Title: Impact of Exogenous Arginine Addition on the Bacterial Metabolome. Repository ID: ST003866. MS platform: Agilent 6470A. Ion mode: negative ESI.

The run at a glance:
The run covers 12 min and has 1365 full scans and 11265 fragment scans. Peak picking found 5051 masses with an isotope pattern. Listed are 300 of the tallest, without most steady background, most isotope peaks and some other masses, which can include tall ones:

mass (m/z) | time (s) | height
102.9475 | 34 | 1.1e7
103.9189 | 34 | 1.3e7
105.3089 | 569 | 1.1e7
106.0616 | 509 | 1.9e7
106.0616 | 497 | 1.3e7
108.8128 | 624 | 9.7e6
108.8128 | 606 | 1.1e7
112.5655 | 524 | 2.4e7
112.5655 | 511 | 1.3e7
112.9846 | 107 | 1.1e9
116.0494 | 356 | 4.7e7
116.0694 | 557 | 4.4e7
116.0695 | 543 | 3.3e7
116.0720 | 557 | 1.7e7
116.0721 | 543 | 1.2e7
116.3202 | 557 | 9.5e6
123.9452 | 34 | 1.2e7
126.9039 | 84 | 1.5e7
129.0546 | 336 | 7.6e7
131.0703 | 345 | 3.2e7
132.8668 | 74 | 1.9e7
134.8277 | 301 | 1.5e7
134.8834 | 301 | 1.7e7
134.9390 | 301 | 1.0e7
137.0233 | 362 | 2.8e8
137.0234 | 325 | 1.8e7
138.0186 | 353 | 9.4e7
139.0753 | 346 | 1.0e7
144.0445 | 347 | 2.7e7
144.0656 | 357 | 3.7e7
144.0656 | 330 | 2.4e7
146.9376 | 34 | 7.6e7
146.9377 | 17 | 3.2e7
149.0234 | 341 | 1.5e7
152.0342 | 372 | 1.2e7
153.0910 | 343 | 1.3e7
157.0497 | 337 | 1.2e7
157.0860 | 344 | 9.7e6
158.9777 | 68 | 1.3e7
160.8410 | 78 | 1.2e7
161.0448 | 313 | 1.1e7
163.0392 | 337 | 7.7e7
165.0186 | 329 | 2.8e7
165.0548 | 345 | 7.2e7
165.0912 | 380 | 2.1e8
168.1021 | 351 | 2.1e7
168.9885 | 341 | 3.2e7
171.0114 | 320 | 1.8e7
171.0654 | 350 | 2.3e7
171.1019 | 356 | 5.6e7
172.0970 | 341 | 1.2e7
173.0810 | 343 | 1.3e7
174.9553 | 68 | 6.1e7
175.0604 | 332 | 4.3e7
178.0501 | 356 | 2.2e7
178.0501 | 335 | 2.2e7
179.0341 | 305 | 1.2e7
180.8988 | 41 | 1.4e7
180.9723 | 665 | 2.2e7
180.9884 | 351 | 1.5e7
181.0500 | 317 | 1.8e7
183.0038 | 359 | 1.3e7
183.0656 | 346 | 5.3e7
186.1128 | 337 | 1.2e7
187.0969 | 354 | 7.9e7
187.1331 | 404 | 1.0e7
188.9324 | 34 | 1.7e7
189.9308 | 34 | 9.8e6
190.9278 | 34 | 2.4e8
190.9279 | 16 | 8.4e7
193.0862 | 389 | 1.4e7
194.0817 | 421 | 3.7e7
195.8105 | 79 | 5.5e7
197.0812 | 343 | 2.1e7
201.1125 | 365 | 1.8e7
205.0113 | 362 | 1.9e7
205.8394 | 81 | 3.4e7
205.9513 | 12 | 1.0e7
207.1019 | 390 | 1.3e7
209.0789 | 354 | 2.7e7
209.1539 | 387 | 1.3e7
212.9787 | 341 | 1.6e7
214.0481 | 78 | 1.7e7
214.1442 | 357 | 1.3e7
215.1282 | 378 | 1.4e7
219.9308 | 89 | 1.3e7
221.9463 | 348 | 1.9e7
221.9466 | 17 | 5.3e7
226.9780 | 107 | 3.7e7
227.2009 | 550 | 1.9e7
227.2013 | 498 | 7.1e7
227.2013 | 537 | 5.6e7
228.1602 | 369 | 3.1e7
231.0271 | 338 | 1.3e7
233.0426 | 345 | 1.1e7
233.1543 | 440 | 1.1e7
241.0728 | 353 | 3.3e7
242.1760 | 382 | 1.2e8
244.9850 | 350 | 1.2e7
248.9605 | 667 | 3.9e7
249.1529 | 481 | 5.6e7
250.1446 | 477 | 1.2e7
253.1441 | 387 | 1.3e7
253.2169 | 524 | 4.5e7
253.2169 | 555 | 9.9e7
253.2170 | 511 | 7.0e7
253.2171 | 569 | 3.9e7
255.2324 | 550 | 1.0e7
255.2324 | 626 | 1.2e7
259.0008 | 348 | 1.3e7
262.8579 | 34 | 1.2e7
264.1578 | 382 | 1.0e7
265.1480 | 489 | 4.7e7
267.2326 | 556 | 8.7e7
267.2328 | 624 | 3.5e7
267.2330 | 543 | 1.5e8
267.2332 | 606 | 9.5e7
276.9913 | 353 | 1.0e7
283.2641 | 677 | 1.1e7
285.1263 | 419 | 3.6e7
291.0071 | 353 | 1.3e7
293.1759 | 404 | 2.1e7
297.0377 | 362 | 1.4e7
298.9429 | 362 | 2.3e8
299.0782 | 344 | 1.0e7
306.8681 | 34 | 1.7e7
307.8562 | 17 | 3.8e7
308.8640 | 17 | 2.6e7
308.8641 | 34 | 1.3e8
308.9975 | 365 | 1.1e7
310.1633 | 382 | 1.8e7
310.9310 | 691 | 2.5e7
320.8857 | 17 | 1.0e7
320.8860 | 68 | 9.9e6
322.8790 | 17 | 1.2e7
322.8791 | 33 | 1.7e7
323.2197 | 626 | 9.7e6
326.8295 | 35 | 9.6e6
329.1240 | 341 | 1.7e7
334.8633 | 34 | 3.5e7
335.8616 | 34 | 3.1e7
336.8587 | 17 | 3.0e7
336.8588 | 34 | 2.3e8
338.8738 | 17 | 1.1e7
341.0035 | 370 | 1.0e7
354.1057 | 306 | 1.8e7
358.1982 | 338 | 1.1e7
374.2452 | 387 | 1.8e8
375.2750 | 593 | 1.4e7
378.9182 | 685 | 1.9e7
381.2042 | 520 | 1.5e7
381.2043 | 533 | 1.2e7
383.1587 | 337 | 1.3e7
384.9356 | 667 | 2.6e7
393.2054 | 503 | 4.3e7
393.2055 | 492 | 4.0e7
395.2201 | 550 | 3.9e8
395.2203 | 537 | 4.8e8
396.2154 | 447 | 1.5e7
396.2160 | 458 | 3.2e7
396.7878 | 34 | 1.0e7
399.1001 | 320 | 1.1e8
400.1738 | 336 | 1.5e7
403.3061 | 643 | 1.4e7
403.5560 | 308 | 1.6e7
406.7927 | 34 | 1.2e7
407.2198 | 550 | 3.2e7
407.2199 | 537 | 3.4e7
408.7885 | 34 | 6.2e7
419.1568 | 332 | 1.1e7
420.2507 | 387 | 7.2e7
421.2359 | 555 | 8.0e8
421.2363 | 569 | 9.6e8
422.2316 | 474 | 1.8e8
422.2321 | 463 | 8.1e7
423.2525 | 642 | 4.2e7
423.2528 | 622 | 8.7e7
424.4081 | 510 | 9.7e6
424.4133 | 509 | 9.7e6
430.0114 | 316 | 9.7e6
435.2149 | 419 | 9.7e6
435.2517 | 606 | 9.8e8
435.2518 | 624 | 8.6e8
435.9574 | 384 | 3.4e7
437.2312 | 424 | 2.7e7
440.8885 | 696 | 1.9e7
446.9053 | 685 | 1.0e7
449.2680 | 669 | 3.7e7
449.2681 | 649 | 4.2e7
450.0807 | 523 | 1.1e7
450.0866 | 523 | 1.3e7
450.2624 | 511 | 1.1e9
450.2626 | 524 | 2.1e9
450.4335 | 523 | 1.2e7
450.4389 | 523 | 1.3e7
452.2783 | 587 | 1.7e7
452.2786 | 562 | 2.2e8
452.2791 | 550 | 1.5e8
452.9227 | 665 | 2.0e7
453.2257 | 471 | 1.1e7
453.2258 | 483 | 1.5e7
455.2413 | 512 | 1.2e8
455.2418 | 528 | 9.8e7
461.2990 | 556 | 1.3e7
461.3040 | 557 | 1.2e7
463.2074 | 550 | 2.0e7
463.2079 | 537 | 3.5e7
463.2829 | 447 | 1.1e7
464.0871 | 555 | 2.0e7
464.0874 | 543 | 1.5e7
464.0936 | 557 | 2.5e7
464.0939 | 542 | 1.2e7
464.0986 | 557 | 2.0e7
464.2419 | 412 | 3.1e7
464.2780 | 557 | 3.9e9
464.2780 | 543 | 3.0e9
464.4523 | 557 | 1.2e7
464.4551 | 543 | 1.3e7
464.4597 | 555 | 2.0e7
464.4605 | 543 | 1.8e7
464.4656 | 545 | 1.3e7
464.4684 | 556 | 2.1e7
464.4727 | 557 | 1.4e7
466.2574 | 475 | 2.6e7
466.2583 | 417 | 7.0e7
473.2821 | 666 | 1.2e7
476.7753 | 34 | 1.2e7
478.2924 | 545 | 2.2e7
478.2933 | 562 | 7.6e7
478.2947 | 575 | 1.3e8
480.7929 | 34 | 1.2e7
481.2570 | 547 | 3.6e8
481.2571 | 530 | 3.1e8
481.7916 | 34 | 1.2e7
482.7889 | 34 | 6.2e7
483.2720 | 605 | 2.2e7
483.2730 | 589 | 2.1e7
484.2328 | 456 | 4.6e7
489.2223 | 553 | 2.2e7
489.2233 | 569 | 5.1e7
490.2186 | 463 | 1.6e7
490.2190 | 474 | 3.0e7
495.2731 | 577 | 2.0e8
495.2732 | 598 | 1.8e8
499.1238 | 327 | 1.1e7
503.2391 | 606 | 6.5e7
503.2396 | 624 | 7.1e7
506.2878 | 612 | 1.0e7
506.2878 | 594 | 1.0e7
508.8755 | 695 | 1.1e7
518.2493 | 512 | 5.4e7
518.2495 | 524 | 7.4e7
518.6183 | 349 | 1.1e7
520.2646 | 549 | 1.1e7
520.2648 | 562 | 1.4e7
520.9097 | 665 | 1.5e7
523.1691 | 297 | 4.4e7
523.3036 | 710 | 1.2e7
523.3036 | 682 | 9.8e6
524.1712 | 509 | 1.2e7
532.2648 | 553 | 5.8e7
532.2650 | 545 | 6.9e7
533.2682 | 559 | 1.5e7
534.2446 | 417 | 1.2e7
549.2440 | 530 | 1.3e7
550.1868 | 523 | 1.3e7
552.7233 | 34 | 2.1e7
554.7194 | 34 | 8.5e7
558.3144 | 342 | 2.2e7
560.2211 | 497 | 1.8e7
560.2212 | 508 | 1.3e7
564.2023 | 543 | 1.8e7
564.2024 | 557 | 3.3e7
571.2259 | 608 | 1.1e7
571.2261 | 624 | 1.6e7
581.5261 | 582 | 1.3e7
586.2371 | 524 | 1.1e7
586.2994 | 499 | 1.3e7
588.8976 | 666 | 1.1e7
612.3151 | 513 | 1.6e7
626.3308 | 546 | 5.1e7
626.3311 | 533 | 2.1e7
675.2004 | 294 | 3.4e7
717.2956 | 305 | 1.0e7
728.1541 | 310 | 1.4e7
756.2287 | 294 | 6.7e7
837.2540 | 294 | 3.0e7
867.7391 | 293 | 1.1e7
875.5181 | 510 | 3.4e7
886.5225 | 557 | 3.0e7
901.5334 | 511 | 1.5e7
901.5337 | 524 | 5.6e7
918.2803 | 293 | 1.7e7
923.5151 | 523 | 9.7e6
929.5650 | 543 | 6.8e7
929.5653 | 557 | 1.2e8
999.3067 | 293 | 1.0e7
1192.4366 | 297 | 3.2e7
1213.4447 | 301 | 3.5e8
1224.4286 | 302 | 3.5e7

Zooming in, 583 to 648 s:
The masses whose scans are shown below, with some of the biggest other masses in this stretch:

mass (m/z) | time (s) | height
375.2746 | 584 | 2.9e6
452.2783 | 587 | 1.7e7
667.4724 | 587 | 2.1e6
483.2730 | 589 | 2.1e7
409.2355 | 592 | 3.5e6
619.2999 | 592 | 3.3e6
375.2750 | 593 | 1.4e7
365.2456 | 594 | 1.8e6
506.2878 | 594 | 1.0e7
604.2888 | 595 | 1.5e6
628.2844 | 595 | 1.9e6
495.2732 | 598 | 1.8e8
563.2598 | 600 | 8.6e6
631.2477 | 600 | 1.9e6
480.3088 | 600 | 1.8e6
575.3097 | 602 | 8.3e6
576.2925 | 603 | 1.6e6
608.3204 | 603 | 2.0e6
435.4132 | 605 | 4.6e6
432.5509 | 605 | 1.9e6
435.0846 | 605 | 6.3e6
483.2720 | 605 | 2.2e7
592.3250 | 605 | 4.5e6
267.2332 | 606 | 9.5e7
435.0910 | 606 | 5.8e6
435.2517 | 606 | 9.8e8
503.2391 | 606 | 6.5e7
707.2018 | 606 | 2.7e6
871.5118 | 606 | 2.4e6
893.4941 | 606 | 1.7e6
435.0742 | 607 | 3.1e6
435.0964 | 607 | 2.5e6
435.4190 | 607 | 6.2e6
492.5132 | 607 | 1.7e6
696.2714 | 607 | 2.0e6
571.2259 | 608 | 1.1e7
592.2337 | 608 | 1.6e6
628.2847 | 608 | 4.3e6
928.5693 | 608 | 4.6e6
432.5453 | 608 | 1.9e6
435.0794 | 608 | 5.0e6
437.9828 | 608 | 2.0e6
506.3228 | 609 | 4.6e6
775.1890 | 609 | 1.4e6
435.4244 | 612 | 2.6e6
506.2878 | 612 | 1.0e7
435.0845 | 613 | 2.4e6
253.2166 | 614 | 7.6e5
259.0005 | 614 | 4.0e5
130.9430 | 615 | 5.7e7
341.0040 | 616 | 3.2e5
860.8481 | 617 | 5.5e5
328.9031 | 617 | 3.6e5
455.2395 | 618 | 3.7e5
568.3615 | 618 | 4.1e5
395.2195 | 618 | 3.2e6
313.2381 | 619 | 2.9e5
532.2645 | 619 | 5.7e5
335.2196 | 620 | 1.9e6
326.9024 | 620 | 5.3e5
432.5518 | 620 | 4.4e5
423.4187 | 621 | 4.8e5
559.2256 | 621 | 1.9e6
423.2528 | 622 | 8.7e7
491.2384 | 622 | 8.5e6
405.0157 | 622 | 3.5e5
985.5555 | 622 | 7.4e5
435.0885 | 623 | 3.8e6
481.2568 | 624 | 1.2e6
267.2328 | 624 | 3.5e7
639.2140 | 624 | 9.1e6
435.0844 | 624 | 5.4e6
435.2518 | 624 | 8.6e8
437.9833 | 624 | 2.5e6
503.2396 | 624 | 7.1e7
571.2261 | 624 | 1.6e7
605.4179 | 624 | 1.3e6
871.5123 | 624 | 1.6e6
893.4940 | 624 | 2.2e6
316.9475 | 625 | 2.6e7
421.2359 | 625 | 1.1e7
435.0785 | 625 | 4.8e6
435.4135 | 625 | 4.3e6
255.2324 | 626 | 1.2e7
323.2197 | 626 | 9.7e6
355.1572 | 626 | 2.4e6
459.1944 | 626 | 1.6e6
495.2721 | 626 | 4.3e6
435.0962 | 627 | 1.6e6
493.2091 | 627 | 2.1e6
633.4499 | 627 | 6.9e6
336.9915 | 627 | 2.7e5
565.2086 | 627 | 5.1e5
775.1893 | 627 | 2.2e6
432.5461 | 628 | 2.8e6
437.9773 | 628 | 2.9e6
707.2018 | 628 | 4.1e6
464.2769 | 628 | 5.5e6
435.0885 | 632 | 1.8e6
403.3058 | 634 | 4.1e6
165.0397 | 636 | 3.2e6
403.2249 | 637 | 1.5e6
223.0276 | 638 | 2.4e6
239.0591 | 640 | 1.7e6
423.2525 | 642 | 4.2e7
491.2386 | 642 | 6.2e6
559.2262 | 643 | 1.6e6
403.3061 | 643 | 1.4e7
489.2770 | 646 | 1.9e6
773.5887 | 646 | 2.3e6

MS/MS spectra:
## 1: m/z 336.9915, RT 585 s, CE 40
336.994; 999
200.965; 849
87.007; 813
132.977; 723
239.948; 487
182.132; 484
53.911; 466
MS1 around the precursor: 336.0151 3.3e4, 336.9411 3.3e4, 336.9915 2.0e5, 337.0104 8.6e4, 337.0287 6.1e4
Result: Likely inorganic or metal-containing ion.

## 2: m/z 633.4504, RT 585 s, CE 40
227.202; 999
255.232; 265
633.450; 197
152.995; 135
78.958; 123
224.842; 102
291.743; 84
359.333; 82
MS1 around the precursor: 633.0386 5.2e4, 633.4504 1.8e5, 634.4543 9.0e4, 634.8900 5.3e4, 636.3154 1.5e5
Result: Likely formula C34H67O8P ([M-H]-, ion C34H66O8P-). Likely class: Glycerophospholipids.
Candidates for C34H67O8P [M-H]-, with the chance of each: 0.28 CCCCCCCCCCCCCCCC(=O)OCC(COP(=O)(O)OC)OC(=O)CCCCCCCCCCCCC | 0.22 CCCCCCCCCCCCCCCC(=O)OC(COC(=O)CCCCCCCCCCCCC)COP(=O)(O)OC | 0.50 something else
Peak assignments: 633.450 precursor | 359.333 C25H43O- | 255.232 C16H31O2- | 227.202 C14H27O2- | 152.995 C3H6O5P- | 78.958 O3P-

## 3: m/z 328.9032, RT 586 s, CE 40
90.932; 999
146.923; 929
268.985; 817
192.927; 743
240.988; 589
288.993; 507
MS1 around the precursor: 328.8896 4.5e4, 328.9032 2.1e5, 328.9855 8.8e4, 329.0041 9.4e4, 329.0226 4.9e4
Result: Likely inorganic or metal-containing ion. The spectrum may be mixed.

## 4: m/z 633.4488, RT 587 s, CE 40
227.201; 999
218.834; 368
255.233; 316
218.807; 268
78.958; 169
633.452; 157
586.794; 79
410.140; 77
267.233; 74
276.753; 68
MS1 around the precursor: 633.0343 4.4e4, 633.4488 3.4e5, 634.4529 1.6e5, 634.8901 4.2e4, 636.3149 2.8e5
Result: Likely formula C34H67O8P ([M-H]-, ion C34H66O8P-). Likely class: Glycerophospholipids.
Candidates for C34H67O8P [M-H]-, with the chance of each: 0.28 CCCCCCCCCCCCCCCC(=O)OCC(COP(=O)(O)OC)OC(=O)CCCCCCCCCCCCC | 0.22 CCCCCCCCCCCCCCCC(=O)OC(COC(=O)CCCCCCCCCCCCC)COP(=O)(O)OC | 0.50 something else
Peak assignments: 633.452 precursor | 267.233 C17H31O2- | 255.233 C16H31O2- | 227.201 C14H27O2- | 78.958 O3P-

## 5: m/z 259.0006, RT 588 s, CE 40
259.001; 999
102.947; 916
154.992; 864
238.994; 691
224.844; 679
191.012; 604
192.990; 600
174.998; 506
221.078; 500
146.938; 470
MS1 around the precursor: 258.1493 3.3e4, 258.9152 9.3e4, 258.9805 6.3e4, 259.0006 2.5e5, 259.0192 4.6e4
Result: Probably not a sample metabolite as such: copper adduct ion, CuC6H11N3O3Na-.

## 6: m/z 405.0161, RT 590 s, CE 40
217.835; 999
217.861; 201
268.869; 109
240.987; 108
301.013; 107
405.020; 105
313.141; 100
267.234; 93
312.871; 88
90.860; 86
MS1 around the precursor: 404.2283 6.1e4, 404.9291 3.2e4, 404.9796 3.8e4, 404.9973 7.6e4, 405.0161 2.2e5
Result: Likely inorganic or metal-containing ion.

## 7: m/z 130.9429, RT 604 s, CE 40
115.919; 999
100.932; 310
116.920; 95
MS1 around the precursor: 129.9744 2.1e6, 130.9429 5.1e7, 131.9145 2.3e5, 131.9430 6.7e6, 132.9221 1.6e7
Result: Likely inorganic or metal-containing ion.

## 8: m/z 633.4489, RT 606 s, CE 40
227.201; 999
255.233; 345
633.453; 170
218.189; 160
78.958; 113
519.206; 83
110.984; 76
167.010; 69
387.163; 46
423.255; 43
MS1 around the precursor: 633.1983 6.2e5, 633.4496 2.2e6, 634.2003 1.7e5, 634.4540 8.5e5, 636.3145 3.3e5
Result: Likely formula C34H67O8P ([M-H]-, ion C34H66O8P-). Likely class: Glycerophospholipids.
Candidates for C34H67O8P [M-H]-, with the chance of each: 0.28 CCCCCCCCCCCCCCCC(=O)OCC(COP(=O)(O)OC)OC(=O)CCCCCCCCCCCCC | 0.22 CCCCCCCCCCCCCCCC(=O)OC(COC(=O)CCCCCCCCCCCCC)COP(=O)(O)OC | 0.50 something else
Peak assignments: 633.453 precursor | 255.233 C16H31O2- | 227.201 C14H27O2- | 167.010 C4H8O5P- | 110.984 CH4O4P- | 78.958 O3P-

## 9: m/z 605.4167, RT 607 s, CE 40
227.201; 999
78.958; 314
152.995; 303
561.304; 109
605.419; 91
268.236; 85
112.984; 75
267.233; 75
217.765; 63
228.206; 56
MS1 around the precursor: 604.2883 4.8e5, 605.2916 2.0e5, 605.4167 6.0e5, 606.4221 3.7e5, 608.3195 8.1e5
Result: Likely formula C32H63O8P ([M-H]-, ion C32H62O8P-). Likely class: Glycerophospholipids.
Peak assignments: 605.419 precursor | 267.233 C17H31O2- | 227.201 C14H27O2- | 152.995 C3H6O5P- | 78.958 O3P-

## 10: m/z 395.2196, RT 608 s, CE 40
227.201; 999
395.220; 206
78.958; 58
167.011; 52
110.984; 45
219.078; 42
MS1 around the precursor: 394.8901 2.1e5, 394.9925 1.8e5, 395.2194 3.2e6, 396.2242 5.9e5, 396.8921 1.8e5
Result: Likely formula C18H37O7P ([M-H]-, ion C18H36O7P-). Likely class: Glycerophospholipids.
Candidates for C18H37O7P [M-H]-, with the chance of each: 0.14 CCCCCCCCCCCCCC(=O)OCC(O)COP(=O)(O)OC (in silico) | 0.05 (2-methoxy-3-phosphonooxypropyl) tetradecanoate, CCCCCCCCCCCCCC(=O)OCC(COP(=O)(O)O)OC | 0.04 CCCCCCCCCCCCCC(=O)OC(CO)COP(=O)(O)OC (in silico) | 0.77 something else
Peak assignments: 395.220 precursor | 227.201 C14H27O2- | 219.078 C9H16O4P- | 167.011 C4H8O5P- | 110.984 CH4O4P- | 78.958 O3P-

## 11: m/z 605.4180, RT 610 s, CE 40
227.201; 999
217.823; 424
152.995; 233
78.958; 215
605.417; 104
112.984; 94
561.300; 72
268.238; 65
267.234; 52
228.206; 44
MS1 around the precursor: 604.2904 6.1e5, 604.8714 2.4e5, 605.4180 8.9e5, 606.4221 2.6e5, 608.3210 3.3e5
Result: Likely formula C32H63O8P ([M-H]-, ion C32H62O8P-). Likely class: Glycerophospholipids.
Peak assignments: 605.417 precursor | 267.234 C17H31O2- | 227.201 C14H27O2- | 152.995 C3H6O5P- | 78.958 O3P-

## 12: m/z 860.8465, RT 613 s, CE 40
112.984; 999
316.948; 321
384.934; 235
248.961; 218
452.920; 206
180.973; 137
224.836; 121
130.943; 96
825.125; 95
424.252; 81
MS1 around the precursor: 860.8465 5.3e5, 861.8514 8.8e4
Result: Probably not a sample metabolite as such: salt cluster ion, C13H9O22F6Na10-.

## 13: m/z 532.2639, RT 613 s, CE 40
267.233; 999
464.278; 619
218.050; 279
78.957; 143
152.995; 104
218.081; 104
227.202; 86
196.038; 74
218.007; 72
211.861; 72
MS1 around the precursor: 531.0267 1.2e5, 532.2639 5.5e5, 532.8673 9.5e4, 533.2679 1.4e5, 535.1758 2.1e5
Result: A weak lead: LPE 17:1, C22H44NO7P, [M-H+HCOONa]-. Another ion of the same compound would help confirm this.
Peak assignments: 464.278 C22H43NO7P- | 267.233 C17H31O2- | 227.202 C14H27O2- | 218.081 C12H12NO3- | 78.957 O3P-

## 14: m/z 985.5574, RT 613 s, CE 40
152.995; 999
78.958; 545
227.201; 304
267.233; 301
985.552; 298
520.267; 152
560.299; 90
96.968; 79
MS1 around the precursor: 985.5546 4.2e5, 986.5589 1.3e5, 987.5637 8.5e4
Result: Likely formula C23H44NO8P ([2M-H]-, ion C46H87N2O16P2-). Likely class: Glycerophospholipids. Another ion of the same compound would help confirm this.
Peak assignments: 985.552 precursor | 560.299 C27H47NO9P- | 267.233 C17H31O2- | 227.201 C14H27O2- | 96.968 H2O4P- | 78.958 O3P-

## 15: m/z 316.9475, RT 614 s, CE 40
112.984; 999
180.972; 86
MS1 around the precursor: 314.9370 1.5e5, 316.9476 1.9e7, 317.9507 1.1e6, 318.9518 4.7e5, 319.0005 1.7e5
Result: Probably not a sample metabolite as such: salt cluster ion, C5HO6F6Na2-.

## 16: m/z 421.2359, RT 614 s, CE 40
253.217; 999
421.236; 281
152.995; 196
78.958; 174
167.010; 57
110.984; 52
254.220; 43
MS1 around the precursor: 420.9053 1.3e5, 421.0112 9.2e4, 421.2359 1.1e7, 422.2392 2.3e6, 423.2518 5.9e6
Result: Likely formula C20H39O7P ([M-H]-, ion C20H38O7P-). Likely class: Glycerophospholipids.
Candidates for C20H39O7P [M-H]-, with the chance of each: 0.17 CCCCCCC=CCCCCCCCC(=O)OCC(O)COP(=O)(O)OC (in silico) | 0.04 CCCCCCC=CCCCCCCCC(=O)OC(CO)COP(=O)(O)OC (in silico) | 0.79 something else
Peak assignments: 421.236 precursor | 253.217 C16H29O2- | 167.010 C4H8O5P- | 152.995 C3H6O5P- | 110.984 CH4O4P- | 78.958 O3P-

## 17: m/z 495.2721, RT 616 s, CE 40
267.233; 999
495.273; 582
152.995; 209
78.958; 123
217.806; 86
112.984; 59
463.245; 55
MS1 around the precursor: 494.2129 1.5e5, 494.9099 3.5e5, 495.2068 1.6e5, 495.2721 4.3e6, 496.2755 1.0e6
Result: Lipid: LPG 17:1 (C23H45O9P, [M-H]-).
Peak assignments: 495.273 precursor | 463.245 C22H40O8P- | 267.233 C17H31O2- | 152.995 C3H6O5P- | 78.958 O3P-

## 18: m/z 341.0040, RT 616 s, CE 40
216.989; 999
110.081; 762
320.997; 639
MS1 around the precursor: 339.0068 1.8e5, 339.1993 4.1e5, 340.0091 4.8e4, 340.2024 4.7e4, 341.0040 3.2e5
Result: Best ion formula, uncertain: C13H4F7O3-.
Peak assignments: 320.997 C13H3F6O3- | 216.989 C7F7-

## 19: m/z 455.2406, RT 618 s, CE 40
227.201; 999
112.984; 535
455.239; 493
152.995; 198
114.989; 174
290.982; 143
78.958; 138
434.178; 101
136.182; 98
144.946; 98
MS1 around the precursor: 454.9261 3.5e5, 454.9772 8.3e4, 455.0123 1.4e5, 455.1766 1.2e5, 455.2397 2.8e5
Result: Ion formula C20H40O9P-; adduct and structure open. Likely class: Glycerophospholipids. A better scan would help confirm this. The spectrum may be mixed.
Peak assignments: 455.239 precursor | 227.201 C14H27O2- | 152.995 C3H6O5P- | 78.958 O3P-

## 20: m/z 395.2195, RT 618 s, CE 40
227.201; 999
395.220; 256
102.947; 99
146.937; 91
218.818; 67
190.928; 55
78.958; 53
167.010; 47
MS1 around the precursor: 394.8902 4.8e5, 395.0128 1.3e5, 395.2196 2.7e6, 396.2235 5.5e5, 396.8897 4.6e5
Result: Likely formula C18H37O7P ([M-H]-, ion C18H36O7P-). Likely class: Glycerophospholipids.
Candidates for C18H37O7P [M-H]-, with the chance of each: 0.14 CCCCCCCCCCCCCC(=O)OCC(O)COP(=O)(O)OC (in silico) | 0.05 (2-methoxy-3-phosphonooxypropyl) tetradecanoate, CCCCCCCCCCCCCC(=O)OCC(COP(=O)(O)O)OC | 0.04 CCCCCCCCCCCCCC(=O)OC(CO)COP(=O)(O)OC (in silico) | 0.77 something else
Peak assignments: 395.220 precursor | 227.201 C14H27O2- | 167.010 C4H8O5P- | 78.958 O3P-

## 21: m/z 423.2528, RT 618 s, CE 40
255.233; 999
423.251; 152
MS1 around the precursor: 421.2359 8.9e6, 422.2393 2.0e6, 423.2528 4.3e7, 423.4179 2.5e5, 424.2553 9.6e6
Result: [M-H]- of C20H41O7P; a weak lead is CCCCCCCCCCCCCCCC(=O)OCC(O)COP(=O)(O)OC or something close to it. Likely class: Glycerophospholipids.
Peak assignments: 423.251 precursor | 255.233 C16H31O2-

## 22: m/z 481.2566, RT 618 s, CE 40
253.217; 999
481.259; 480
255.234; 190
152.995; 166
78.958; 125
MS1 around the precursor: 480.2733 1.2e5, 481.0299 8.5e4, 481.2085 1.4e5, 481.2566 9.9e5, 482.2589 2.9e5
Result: Ion formula C22H42O9P-; adduct and structure open. Likely class: Glycerophospholipids.
Peak assignments: 481.259 precursor | 255.234 C16H31O2- | 253.217 C16H29O2- | 152.995 C3H6O5P- | 78.958 O3P-

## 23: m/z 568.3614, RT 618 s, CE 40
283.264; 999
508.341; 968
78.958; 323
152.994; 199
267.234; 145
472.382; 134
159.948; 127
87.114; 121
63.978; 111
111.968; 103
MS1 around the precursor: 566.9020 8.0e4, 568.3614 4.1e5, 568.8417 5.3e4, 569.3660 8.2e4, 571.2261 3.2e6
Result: LPC 18:0, C26H54NO7P, [M+HCOO]-; lysophosphatidylcholine by its class-specific fragments.
Peak assignments: 508.341 C25H51NO7P- | 283.264 C18H35O2- | 152.994 C3H6O5P- | 78.958 O3P-

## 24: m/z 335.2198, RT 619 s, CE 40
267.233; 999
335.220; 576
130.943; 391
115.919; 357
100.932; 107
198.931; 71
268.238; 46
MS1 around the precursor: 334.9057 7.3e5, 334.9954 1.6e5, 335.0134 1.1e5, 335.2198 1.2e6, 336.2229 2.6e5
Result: Best ion formula, uncertain: C20H31O4-.

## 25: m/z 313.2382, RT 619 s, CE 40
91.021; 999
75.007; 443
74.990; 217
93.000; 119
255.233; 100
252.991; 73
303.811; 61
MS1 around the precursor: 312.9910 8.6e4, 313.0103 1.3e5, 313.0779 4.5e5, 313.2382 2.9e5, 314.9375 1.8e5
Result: Ion formula C18H33O4-; adduct and structure open. A better scan would help confirm this. Much of the strong signal is not assigned to this ion. The spectrum may be mixed.

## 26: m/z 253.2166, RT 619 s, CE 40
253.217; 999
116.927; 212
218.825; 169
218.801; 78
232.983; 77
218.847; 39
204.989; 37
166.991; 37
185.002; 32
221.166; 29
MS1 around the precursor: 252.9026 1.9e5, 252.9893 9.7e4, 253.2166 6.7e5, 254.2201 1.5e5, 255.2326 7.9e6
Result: Best ion formula, uncertain: C16H29O2-. A better scan would help confirm this.

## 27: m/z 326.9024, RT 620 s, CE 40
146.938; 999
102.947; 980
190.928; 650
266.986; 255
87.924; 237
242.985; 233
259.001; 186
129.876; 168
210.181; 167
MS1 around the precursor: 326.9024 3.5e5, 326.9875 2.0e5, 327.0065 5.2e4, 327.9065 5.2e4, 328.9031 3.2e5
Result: Likely inorganic or metal-containing ion.

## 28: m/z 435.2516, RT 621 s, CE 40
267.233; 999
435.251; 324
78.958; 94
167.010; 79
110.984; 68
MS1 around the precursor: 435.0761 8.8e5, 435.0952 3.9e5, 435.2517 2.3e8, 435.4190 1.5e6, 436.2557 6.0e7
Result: Lipid LPA 18:1 (C21H41O7P, [M-H]-); chains and positions are not fixed.
Peak assignments: 435.251 precursor | 267.233 C17H31O2- | 167.010 C4H8O5P- | 110.984 CH4O4P- | 78.958 O3P-

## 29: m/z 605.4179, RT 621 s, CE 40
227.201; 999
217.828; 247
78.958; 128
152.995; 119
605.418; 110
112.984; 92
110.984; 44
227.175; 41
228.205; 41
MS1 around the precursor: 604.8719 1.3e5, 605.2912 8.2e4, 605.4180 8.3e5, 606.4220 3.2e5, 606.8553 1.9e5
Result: Likely formula C32H63O8P ([M-H]-, ion C32H62O8P-). Likely class: Glycerophospholipids.
Peak assignments: 605.418 precursor | 227.201 C14H27O2- | 152.995 C3H6O5P- | 110.984 CH4O4P- | 78.958 O3P-

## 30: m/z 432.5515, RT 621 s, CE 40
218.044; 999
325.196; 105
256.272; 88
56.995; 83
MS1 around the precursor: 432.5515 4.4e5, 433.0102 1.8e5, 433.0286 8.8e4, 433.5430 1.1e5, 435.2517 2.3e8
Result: Likely inorganic or metal-containing ion. A better scan would help confirm this.

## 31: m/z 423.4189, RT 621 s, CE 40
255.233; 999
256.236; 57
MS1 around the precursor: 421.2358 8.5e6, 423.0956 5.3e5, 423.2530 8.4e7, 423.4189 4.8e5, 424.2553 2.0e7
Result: Likely formula C28H56O2 ([M-H]-, ion C28H55O2-). Likely class: Fatty Acyls.
Peak assignments: 255.233 C16H31O2-

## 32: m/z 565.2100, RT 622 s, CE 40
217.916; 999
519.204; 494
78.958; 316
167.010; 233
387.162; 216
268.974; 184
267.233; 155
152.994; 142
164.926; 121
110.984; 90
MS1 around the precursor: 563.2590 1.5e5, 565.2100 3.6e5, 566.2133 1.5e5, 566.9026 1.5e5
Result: Mass differences fit CH2O2 to 519.204.

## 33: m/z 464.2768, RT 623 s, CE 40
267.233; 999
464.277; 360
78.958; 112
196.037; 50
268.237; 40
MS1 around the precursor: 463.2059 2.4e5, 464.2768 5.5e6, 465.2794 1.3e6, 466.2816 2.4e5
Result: Fragments are those of a lysophosphatidylethanolamine. Mass fits LPE 17:1, C22H44NO7P, as [M-H]-.
Peak assignments: 464.277 precursor | 267.233 C17H31O2- | 196.037 C5H11NO5P- | 78.958 O3P-

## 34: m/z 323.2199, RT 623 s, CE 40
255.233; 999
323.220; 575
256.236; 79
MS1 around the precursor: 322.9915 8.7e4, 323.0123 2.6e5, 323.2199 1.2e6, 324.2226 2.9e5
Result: Ion formula C17H32NaO4-; adduct and structure open. Likely class: Fatty Acyls. Another ion of the same compound would help confirm this.
Peak assignments: 323.220 precursor | 255.233 C16H31O2-

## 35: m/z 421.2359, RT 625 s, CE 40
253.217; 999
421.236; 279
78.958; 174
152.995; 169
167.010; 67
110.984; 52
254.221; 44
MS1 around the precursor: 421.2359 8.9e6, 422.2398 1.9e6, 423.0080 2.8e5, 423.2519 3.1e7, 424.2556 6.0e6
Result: Likely formula C20H39O7P ([M-H]-, ion C20H38O7P-). Likely class: Glycerophospholipids.
Candidates for C20H39O7P [M-H]-, with the chance of each: 0.17 CCCCCCC=CCCCCCCCC(=O)OCC(O)COP(=O)(O)OC (in silico) | 0.04 CCCCCCC=CCCCCCCCC(=O)OC(CO)COP(=O)(O)OC (in silico) | 0.79 something else
Peak assignments: 421.236 precursor | 253.217 C16H29O2- | 167.010 C4H8O5P- | 152.995 C3H6O5P- | 110.984 CH4O4P- | 78.958 O3P-

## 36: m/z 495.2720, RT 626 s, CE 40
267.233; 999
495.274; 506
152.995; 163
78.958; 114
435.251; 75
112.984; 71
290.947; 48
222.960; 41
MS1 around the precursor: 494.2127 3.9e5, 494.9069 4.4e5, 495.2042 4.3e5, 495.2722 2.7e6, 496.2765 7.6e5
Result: [M-H]- of LPG 17:1, C23H45O9P (rule-based lipid annotation).
Peak assignments: 495.274 precursor | 435.251 C21H40O7P- | 267.233 C17H31O2- | 152.995 C3H6O5P- | 78.958 O3P-

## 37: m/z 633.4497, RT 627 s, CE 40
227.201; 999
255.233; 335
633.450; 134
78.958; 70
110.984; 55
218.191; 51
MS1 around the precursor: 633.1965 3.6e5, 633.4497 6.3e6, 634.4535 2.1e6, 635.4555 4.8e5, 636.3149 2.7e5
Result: Ion formula C34H66O8P-; adduct and structure open. Likely class: Glycerophospholipids.
Peak assignments: 633.450 precursor | 255.233 C16H31O2- | 227.201 C14H27O2- | 110.984 CH4O4P- | 78.958 O3P-

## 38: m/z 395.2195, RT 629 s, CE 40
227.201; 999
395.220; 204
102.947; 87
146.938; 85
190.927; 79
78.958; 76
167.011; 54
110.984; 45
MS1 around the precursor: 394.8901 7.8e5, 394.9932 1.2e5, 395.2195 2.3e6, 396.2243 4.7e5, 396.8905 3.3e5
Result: Likely formula C18H37O7P ([M-H]-, ion C18H36O7P-). Likely class: Glycerophospholipids.
Candidates for C18H37O7P [M-H]-, with the chance of each: 0.14 CCCCCCCCCCCCCC(=O)OCC(O)COP(=O)(O)OC (in silico) | 0.05 (2-methoxy-3-phosphonooxypropyl) tetradecanoate, CCCCCCCCCCCCCC(=O)OCC(COP(=O)(O)O)OC | 0.04 CCCCCCCCCCCCCC(=O)OC(CO)COP(=O)(O)OC (in silico) | 0.77 something else
Peak assignments: 395.220 precursor | 227.201 C14H27O2- | 167.011 C4H8O5P- | 110.984 CH4O4P- | 78.958 O3P-

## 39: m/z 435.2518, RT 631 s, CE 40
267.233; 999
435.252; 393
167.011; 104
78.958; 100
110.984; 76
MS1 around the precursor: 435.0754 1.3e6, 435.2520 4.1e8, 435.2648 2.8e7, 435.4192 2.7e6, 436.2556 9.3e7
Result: Lipid LPA 18:1 (C21H41O7P, [M-H]-); chains and positions are not fixed.
Peak assignments: 435.252 precursor | 267.233 C17H31O2- | 167.011 C4H8O5P- | 110.984 CH4O4P- | 78.958 O3P-

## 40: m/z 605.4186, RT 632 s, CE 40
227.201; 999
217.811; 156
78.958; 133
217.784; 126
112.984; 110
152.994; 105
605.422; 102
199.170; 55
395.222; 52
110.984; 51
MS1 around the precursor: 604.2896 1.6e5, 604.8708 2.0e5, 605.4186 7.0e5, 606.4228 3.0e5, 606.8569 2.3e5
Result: Likely formula C32H63O8P ([M-H]-, ion C32H62O8P-). Likely class: Glycerophospholipids.
Peak assignments: 605.422 precursor | 395.222 C18H36O7P- | 227.201 C14H27O2- | 199.170 C12H23O2- | 152.994 C3H6O5P- | 110.984 CH4O4P- | 78.958 O3P-

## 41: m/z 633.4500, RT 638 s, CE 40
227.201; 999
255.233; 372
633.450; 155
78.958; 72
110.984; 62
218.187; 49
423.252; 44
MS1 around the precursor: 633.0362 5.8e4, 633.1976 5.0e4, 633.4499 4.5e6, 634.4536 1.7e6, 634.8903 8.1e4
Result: Ion formula C34H66O8P-; adduct and structure open. Likely class: Glycerophospholipids.
Peak assignments: 633.450 precursor | 423.252 C20H40O7P- | 255.233 C16H31O2- | 227.201 C14H27O2- | 110.984 CH4O4P- | 78.958 O3P-

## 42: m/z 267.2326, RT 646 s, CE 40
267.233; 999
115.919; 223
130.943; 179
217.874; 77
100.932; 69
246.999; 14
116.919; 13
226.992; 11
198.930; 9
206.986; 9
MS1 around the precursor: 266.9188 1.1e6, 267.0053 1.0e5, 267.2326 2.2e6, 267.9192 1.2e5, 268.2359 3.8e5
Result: This mass peaks at the same time as that of scan 28, which has this ion among its fragments, so it may be a piece formed before the scan. Going by this scan only: Ion formula C17H31O2-; adduct and structure open. May be an in-source fragment.

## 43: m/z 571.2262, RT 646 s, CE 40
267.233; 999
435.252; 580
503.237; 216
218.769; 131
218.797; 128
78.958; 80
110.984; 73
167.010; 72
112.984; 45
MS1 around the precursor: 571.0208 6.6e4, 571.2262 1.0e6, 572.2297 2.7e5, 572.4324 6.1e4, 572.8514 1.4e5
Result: Formula candidates: C27H40O11P-, score 0.20.

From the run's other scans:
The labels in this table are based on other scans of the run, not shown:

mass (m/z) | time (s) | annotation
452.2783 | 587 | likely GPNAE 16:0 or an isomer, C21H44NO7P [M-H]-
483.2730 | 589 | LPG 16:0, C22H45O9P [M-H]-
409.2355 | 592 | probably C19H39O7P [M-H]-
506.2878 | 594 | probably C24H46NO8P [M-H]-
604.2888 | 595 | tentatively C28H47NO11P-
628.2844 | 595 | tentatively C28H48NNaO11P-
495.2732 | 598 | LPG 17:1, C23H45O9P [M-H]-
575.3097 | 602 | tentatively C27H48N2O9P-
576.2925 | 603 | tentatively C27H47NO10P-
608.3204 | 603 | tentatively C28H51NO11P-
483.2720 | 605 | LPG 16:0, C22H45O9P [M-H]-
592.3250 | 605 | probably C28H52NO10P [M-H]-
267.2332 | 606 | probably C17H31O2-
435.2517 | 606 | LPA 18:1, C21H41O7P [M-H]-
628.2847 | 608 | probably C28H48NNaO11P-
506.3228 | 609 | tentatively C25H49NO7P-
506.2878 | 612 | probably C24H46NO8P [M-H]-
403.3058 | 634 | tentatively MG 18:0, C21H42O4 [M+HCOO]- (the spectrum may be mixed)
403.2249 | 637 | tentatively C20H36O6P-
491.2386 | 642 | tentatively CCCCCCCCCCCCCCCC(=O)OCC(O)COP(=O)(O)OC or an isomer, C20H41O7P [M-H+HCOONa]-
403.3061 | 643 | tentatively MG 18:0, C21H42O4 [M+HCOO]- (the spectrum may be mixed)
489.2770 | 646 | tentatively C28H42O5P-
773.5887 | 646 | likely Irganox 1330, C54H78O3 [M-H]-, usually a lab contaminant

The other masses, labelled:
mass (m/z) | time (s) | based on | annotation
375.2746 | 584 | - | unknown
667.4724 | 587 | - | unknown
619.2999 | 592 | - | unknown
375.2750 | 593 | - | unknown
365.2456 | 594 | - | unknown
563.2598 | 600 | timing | probably [M-H+HCOONa]- of the molecule that gives 495.2732 (LPG 17:1)
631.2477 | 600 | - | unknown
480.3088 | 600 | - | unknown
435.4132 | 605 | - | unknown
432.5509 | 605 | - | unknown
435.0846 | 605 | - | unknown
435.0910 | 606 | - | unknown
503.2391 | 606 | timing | probably [M-H+HCOONa]- of the molecule that gives 435.2517 (LPA 18:1)
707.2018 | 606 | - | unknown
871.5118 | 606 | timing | probably [2M-H]- of the molecule that gives 435.2517 (LPA 18:1)
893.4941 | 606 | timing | probably [2M+Na-2H]- of the molecule that gives 435.2517 (LPA 18:1)
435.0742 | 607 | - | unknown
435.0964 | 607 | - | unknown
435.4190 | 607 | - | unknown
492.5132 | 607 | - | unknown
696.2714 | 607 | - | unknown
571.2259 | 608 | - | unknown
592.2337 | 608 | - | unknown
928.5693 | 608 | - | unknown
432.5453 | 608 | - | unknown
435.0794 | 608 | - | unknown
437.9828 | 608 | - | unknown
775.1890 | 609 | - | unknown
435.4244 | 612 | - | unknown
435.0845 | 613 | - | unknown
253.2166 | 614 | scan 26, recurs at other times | tentatively C16H29O2- (perhaps background, or a peak's tail)
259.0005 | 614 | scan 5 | probably a copper adduct ion
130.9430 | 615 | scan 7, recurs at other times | probably an inorganic or metal-containing ion (perhaps background, or a peak's tail)
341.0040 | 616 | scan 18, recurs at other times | tentatively C13H4F7O3- (perhaps background, or a peak's tail)
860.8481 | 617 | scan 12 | probably a salt cluster ion
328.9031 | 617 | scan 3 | probably an inorganic or metal-containing ion
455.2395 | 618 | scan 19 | probably C20H40O9P- (the spectrum may be mixed)
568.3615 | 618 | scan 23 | LPC 18:0, C26H54NO7P [M+HCOO]-
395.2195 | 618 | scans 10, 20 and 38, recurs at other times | probably C18H37O7P [M-H]- (perhaps background, or a peak's tail)
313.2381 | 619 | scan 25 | probably C18H33O4- (the spectrum may be mixed)
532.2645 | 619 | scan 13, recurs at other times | tentatively LPE 17:1, C22H44NO7P [M-H+HCOONa]-, often an added standard (perhaps background, or a peak's tail)
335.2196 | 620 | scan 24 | tentatively C20H31O4-
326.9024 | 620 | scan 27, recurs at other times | probably an inorganic or metal-containing ion (perhaps background, or a peak's tail)
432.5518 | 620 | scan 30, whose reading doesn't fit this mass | unknown
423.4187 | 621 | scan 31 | probably C28H56O2 [M-H]-
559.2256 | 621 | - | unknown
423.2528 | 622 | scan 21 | tentatively CCCCCCCCCCCCCCCC(=O)OCC(O)COP(=O)(O)OC or an isomer, C20H41O7P [M-H]-
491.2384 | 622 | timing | probably [M-H+HCOONa]- of the molecule that gives 423.2528 (tentatively CCCCCCCCCCCCCCCC(=O)OCC(O)COP(=O)(O)OC or an isomer)
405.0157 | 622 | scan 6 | probably an inorganic or metal-containing ion
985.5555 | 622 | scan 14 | probably C23H44NO8P [2M-H]-
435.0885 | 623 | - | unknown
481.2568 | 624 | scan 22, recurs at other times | C22H42O9P- (perhaps background, or a peak's tail)
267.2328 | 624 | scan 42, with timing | C17H31O2-, probably an in-source fragment of the molecule that gives 435.2518 (LPA 18:1)
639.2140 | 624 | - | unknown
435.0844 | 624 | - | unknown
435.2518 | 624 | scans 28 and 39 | LPA 18:1, C21H41O7P [M-H]-
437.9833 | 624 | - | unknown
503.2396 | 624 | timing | probably [M-H+HCOONa]- of the molecule that gives 435.2518 (LPA 18:1)
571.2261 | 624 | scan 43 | unknown
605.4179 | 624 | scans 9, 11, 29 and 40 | probably C32H63O8P [M-H]-
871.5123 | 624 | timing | probably [2M-H]- of the molecule that gives 435.2518 (LPA 18:1)
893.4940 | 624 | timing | probably [2M+Na-2H]- of the molecule that gives 435.2518 (LPA 18:1)
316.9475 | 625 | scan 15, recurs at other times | probably a salt cluster ion (perhaps background, or a peak's tail)
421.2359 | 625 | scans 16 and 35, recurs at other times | probably C20H39O7P [M-H]- (perhaps background, or a peak's tail)
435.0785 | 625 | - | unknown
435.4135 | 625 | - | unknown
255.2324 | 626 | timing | probably an in-source fragment of the molecule that gives 633.4499 (C34H67O8P)
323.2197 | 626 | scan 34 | probably C17H32NaO4-
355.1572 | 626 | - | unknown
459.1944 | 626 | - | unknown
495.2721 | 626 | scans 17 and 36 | LPG 17:1, C23H45O9P [M-H]-
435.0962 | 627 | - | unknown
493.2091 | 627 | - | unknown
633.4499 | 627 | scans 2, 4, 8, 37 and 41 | probably C34H67O8P [M-H]-
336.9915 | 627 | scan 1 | probably an inorganic or metal-containing ion
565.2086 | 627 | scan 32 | unknown
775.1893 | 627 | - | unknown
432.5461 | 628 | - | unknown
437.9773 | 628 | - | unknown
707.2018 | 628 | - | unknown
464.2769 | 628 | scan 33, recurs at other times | LPE 17:1, C22H44NO7P [M-H]- (perhaps background, or a peak's tail)
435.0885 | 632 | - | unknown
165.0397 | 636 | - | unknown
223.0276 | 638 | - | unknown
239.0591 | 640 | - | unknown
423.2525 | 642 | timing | probably [M-H]- of the molecule that gives 491.2386 (tentatively CCCCCCCCCCCCCCCC(=O)OCC(O)COP(=O)(O)OC or an isomer)
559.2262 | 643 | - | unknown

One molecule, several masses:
- At 598 s, 2 masses probably come from one molecule, LPG 17:1 (C23H45O9P): 495.2732 [M-H]- and 563.2598 [M-H+HCOONa]-.
- At 606 s, 4 masses probably come from one molecule, LPA 18:1 (C21H41O7P): 435.2517 [M-H]-, 503.2391 [M-H+HCOONa]-, 871.5118 [2M-H]- and 893.4941 [2M+Na-2H]-.
- At 622 s, 2 masses probably come from one molecule, tentatively CCCCCCCCCCCCCCCC(=O)OCC(O)COP(=O)(O)OC or an isomer (C20H41O7P): 423.2528 [M-H]- and 491.2384 [M-H+HCOONa]-.
- At 624 s, 5 masses probably come from one molecule, LPA 18:1 (C21H41O7P): 435.2518 [M-H]-, 503.2396 [M-H+HCOONa]-, 871.5123 [2M-H]-, 893.4940 [2M+Na-2H]- and 267.2328 fragment.
- At 627 s, 2 masses probably come from one molecule, C34H67O8P: 633.4499 [M-H]- and 255.2324 fragment.
- At 642 s, 2 masses probably come from one molecule, tentatively CCCCCCCCCCCCCCCC(=O)OCC(O)COP(=O)(O)OC or an isomer (C20H41O7P): 491.2386 [M-H+HCOONa]- and 423.2525 [M-H]-.